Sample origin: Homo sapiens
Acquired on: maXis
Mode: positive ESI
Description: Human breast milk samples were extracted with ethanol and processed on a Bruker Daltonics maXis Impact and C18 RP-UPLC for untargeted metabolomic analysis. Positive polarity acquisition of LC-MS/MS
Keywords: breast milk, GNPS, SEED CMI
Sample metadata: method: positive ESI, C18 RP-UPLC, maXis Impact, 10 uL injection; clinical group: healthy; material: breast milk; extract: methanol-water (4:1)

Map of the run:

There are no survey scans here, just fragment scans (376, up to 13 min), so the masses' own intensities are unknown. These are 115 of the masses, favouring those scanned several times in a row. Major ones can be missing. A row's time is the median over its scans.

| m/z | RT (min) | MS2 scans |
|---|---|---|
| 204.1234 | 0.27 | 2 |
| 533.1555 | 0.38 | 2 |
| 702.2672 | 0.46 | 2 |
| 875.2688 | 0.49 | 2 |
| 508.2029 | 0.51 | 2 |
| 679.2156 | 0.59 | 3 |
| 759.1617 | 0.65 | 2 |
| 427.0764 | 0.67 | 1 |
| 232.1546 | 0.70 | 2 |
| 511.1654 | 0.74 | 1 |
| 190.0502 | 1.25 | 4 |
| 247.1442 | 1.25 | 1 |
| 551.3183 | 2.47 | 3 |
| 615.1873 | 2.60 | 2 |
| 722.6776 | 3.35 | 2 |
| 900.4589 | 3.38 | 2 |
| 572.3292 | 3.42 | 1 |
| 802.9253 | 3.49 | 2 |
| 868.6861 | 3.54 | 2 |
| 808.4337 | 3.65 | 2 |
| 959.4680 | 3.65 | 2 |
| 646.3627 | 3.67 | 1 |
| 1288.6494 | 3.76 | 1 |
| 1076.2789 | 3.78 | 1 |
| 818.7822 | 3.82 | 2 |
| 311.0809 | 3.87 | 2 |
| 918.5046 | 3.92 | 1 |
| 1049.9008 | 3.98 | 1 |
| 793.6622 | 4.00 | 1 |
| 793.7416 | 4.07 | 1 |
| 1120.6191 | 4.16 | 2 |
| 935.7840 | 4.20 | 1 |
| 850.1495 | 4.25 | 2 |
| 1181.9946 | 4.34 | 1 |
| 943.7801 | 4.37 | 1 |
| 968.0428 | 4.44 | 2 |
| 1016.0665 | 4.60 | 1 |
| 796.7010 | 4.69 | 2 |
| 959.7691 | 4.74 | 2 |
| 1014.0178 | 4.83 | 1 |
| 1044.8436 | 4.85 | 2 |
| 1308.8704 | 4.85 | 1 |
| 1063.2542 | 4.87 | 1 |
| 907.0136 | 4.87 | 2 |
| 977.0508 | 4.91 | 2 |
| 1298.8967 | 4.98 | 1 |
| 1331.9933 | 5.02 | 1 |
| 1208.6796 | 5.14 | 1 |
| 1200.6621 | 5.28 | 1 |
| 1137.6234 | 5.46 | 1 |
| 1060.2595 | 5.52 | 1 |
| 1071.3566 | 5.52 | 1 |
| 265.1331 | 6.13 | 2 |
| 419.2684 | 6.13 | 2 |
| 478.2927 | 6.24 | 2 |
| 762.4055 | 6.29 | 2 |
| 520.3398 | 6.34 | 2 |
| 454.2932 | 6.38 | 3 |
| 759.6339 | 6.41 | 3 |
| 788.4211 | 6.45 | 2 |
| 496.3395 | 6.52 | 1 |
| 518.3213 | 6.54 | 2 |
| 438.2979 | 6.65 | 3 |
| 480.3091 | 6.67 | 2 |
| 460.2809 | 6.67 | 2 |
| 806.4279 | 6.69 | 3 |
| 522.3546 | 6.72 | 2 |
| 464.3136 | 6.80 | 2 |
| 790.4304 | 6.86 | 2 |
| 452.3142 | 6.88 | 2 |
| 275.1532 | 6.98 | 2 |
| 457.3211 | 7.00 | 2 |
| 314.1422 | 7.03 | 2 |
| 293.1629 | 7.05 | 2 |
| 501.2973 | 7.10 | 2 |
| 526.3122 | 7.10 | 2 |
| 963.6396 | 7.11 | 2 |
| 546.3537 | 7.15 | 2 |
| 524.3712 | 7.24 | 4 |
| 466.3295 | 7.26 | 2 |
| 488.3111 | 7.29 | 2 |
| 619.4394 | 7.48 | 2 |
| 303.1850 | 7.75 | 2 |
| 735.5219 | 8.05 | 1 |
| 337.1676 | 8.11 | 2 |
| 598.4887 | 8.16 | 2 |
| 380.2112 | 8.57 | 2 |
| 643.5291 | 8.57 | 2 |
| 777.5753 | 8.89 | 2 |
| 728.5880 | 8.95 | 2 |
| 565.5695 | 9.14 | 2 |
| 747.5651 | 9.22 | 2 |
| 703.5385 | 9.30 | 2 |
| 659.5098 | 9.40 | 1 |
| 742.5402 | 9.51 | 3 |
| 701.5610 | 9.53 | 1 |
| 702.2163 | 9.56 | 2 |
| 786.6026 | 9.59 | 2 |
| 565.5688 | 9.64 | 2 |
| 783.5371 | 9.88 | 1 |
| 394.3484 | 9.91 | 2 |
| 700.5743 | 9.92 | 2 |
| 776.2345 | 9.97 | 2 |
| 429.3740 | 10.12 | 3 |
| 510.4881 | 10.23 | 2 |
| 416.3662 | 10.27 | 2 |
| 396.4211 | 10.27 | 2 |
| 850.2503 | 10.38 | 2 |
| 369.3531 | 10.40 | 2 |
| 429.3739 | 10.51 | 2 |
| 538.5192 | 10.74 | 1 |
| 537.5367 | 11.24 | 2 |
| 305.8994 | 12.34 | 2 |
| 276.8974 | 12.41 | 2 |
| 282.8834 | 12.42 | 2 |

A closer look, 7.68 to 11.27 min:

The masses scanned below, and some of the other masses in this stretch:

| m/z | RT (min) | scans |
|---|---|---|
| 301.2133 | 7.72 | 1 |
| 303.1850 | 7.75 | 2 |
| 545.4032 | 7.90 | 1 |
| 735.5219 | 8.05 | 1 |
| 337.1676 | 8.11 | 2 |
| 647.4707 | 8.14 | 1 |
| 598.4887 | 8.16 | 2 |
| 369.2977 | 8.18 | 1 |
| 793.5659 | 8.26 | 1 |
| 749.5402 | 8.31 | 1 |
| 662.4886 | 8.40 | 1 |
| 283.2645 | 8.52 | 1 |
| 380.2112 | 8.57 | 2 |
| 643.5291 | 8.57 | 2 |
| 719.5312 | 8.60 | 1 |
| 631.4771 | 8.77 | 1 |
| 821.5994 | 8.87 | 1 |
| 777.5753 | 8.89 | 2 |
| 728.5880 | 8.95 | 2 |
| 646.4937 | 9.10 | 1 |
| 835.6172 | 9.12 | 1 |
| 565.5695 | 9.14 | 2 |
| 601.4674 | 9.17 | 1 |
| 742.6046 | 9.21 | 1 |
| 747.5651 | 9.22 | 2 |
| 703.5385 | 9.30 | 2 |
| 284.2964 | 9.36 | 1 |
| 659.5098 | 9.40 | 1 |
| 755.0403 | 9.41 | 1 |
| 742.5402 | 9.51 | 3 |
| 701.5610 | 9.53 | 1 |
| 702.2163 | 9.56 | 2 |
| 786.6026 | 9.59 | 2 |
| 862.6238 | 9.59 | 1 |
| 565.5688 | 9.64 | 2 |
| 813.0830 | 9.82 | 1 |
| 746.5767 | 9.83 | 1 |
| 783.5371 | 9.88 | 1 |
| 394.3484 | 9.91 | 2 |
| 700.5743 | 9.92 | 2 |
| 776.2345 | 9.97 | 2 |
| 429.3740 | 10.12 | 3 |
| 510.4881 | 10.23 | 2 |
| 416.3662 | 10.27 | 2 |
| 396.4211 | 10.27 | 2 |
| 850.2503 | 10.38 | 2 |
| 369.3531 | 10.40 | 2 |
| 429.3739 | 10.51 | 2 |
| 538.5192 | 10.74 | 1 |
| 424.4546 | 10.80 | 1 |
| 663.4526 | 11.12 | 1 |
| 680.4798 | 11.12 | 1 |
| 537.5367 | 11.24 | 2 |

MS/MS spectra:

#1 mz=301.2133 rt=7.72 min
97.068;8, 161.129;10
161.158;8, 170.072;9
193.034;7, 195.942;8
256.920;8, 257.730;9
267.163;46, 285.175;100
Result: Tentative composition C18H30NaO2+. This scan alone may not settle the call. Much of the strong signal is not assigned to this ion.

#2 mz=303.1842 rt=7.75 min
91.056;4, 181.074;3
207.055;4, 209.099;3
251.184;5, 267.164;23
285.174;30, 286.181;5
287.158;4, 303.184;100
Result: Neutral losses: H2O to 285.174, 2 H2O to 267.164.

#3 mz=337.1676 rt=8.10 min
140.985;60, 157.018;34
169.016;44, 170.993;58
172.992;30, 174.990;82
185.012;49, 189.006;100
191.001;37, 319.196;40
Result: Reads as metal adduct ion.

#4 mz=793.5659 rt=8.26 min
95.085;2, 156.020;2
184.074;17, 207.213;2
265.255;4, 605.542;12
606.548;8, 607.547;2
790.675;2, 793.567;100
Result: By mass alone: 95.085 C7H11+.

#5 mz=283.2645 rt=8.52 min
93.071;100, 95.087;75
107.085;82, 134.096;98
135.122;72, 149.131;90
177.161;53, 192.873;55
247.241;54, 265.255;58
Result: The ion is C18H35O2+. This scan alone may not settle the call. Much of the strong signal is not assigned to this ion.

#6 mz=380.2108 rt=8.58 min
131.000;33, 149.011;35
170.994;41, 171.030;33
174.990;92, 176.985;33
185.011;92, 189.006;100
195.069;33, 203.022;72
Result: Reads as metal adduct ion.

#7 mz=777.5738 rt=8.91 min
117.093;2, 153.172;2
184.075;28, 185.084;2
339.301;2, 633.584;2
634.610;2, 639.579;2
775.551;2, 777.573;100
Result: Tentative composition C41H82N2O9P+.
Assigned peaks: 777.573 = C41H82N2O9P+ (precursor); 339.301 = C20H39N2O2+; 184.075 = C5H15NO4P+

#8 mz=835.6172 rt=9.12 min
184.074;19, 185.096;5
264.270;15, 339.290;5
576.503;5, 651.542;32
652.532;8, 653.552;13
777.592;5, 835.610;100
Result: No annotation.

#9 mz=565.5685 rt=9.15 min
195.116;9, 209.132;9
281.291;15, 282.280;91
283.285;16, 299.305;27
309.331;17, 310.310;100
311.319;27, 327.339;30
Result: Tentatively N-[2-(hexadecanoylamino)ethyl]octadecanamide, CCCCCCCCCCCCCCCCCC(=O)NCCNC(=O)CCCCCCCCCCCCCCC or a related isomer (C36H72N2O2, [M+H]+).
Assigned peaks: 327.339 = C20H43N2O+; 310.310 = C20H40NO+; 282.280 = C18H36NO+

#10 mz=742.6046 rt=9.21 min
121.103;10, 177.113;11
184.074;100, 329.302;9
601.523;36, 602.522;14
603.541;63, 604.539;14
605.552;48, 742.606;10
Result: Unassigned.

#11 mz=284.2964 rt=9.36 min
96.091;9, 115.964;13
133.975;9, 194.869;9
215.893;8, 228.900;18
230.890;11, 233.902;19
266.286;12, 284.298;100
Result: Neutral losses: H2O to 266.286.

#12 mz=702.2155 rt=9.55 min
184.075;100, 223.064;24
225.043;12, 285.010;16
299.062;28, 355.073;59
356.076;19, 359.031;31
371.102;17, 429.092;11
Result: Reads as siloxane background ion.

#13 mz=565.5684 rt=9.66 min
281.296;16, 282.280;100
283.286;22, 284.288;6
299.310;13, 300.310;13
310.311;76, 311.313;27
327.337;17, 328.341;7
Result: Likely N-[2-(hexadecanoylamino)ethyl]octadecanamide, CCCCCCCCCCCCCCCCCC(=O)NCCNC(=O)CCCCCCCCCCCCCCC or a close isomer (C36H72N2O2, [M+H]+). Likely class: Fatty Acyls. This scan alone may not settle the call.
Assigned peaks: 327.337 = C20H43N2O+; 310.311 = C20H40NO+; 282.280 = C18H36NO+; 281.296 = C18H37N2+

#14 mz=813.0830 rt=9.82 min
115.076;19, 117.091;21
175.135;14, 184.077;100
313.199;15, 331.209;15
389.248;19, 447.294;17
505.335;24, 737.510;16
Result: By mass alone: 117.091 C6H13O2+, 115.076 C6H11O2+.

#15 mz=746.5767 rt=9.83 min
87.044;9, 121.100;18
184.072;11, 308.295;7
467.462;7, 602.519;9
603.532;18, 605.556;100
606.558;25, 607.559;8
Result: Neutral losses: C2H8NO4P to 605.556. By mass alone: 87.044 C4H7O2+.

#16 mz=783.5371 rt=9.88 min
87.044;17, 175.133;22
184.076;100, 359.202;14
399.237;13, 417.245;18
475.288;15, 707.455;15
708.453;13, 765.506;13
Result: By mass alone: 87.044 C4H7O2+.

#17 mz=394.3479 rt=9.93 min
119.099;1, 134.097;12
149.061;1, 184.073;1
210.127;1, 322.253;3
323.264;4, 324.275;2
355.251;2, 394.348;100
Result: C28H44N+; most likely C28H43N as [M+H]+. No structure assigned. Likely class: Benzene and substituted derivatives. This scan alone may not settle the call.
Assigned peaks: 394.348 = C28H44N+ (precursor); 322.253 = C23H32N+; 134.097 = C9H12N+

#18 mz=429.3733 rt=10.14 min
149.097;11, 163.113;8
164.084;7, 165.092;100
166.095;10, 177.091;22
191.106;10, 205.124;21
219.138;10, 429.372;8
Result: Tentative composition C29H49O2+.
Assigned peaks: 429.372 = C29H49O2+ (precursor); 219.138 = C14H19O2+; 191.106 = C12H15O2+; 177.091 = C11H13O2+; 165.092 = C10H13O2+; 149.097 = C10H13O+

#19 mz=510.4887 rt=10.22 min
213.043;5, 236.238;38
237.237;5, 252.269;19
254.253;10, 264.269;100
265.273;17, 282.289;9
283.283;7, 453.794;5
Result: Likely the lipid Cer 32:1;O2 (C32H63NO3, [M+H]+).
Assigned peaks: 264.269 = C18H34N+; 252.269 = C17H34N+; 236.238 = C16H30N+

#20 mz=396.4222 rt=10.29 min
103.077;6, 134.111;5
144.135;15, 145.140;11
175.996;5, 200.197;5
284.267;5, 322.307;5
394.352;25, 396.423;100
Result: Tentative composition C26H54NO+. This scan alone may not settle the call.

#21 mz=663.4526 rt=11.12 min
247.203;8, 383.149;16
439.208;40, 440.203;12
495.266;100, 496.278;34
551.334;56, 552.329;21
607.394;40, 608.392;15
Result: [M+H]+ of Tris(2,4-di-tert-butylphenyl)phosphate (C42H63O4P); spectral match. CC(C)(C)c1ccc(OP(=O)(Oc2ccc(C(C)(C)C)cc2C(C)(C)C)Oc2ccc(C(C)(C)C)cc2C(C)(C)C)c(C(C)(C)C)c1. Compound class: Organic phosphoric acids and derivatives.
Assigned peaks: 607.394 = C38H56O4P+; 495.266 = C30H40O4P+

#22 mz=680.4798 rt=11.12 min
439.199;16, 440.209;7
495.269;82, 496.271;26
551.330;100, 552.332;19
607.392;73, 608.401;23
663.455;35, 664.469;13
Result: Appears at about the same time as scan 21, and together they fit one molecule, C42H63O4P, as [M+H]+ there and [M+NH4]+ here. Likely Tris(2,4-di-tert-butylphenyl)phosphate, CC(C)(C)c1ccc(OP(=O)(Oc2ccc(C(C)(C)C)cc2C(C)(C)C)Oc2ccc(C(C)(C)C)cc2C(C)(C)C)c(C(C)(C)C)c1 (C42H63O4P, [M+NH4]+). Likely class: Organic phosphoric acids and derivatives.
Assigned peaks: 663.455 = C42H64O4P+; 608.401 = C38H57O4P+•; 607.392 = C38H56O4P+; 551.330 = C34H48O4P+; 495.269 = C30H40O4P+
Ranked candidates for C42H63O4P [M+NH4]+: Tris(2,4-di-tert-butylphenyl)phosphate, CC(C)(C)c1ccc(OP(=O)(Oc2ccc(C(C)(C)C)cc2C(C)(C)C)Oc2ccc(C(C)(C)C)cc2C(C)(C)C)c(C(C)(C)C)c1, p=80%; something else, p=20%

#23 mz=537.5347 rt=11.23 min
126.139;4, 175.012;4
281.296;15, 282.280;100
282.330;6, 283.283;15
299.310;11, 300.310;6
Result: Tentatively N-[2-(hexadecanoylamino)ethyl]hexadecanamide, CCCCCCCCCCCCCCCC(=O)NCCNC(=O)CCCCCCCCCCCCCCC or a related isomer (C34H68N2O2, [M+H]+). Likely class: Fatty Acyls.
Assigned peaks: 282.280 = C18H36NO+; 281.296 = C18H37N2+

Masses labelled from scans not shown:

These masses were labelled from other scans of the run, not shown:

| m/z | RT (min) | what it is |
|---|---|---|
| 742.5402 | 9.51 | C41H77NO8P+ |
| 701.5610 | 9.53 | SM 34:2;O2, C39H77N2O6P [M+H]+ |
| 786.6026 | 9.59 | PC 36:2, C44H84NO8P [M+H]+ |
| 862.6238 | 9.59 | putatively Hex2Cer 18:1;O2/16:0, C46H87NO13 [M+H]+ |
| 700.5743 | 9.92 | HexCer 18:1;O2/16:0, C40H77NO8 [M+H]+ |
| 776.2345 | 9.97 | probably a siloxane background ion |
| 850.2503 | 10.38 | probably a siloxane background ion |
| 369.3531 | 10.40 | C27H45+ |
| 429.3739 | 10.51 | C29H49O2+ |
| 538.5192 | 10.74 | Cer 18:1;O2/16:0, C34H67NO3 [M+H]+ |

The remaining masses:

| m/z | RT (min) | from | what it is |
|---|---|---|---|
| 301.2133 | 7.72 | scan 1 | tentatively C18H30NaO2+ (the spectrum may be mixed) |
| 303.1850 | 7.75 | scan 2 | no label |
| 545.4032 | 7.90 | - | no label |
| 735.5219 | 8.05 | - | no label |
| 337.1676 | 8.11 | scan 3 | probably a metal adduct ion |
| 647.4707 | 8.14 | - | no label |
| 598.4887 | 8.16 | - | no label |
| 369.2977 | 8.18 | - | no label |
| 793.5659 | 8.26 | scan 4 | no label |
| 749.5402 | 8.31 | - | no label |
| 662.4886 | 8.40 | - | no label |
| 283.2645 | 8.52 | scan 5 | probably C18H35O2+ (the spectrum may be mixed) |
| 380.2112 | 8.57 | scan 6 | probably a metal adduct ion |
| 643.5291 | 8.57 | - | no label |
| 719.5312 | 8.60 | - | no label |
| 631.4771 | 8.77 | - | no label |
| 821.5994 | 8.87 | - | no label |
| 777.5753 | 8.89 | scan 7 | tentatively C41H82N2O9P+ |
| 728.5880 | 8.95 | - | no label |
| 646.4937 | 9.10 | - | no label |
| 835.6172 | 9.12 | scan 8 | no label |
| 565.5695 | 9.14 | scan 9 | tentatively N-[2-(hexadecanoylamino)ethyl]octadecanamide or an isomer, C36H72N2O2 [M+H]+, usually a lab contaminant |
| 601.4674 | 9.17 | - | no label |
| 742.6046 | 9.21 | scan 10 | no label |
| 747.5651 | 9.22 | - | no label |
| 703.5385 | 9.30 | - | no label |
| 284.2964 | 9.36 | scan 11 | no label |
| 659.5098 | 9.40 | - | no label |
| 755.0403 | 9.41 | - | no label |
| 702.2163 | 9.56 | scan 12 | probably a siloxane background ion |
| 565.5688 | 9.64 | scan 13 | likely N-[2-(hexadecanoylamino)ethyl]octadecanamide or an isomer, C36H72N2O2 [M+H]+, usually a lab contaminant |
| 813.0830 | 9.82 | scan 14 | no label |
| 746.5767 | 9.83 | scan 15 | no label |
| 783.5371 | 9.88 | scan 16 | no label |
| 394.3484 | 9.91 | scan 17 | probably C28H43N [M+H]+ |
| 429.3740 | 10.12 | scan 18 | tentatively C29H49O2+ |
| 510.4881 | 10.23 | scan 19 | likely Cer 32:1;O2, C32H63NO3 [M+H]+ |
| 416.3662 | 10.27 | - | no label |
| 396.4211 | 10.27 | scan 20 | tentatively C26H54NO+ |
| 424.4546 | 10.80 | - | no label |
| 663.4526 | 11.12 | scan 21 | putatively Tris(2,4-di-tert-butylphenyl)phosphate, C42H63O4P [M+H]+, usually a lab contaminant |
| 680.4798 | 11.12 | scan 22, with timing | probably [M+NH4]+ of the molecule that gives 663.4526 (putatively Tris(2,4-di-tert-butylphenyl)phosphate), usually a lab contaminant |
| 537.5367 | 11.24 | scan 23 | tentatively N-[2-(hexadecanoylamino)ethyl]hexadecanamide or an isomer, C34H68N2O2 [M+H]+, usually a lab contaminant |

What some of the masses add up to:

- At 11.12 min, 2 masses probably come from one molecule, putatively Tris(2,4-di-tert-butylphenyl)phosphate (C42H63O4P), usually a lab contaminant: 663.4526 [M+H]+ and 680.4798 [M+NH4]+.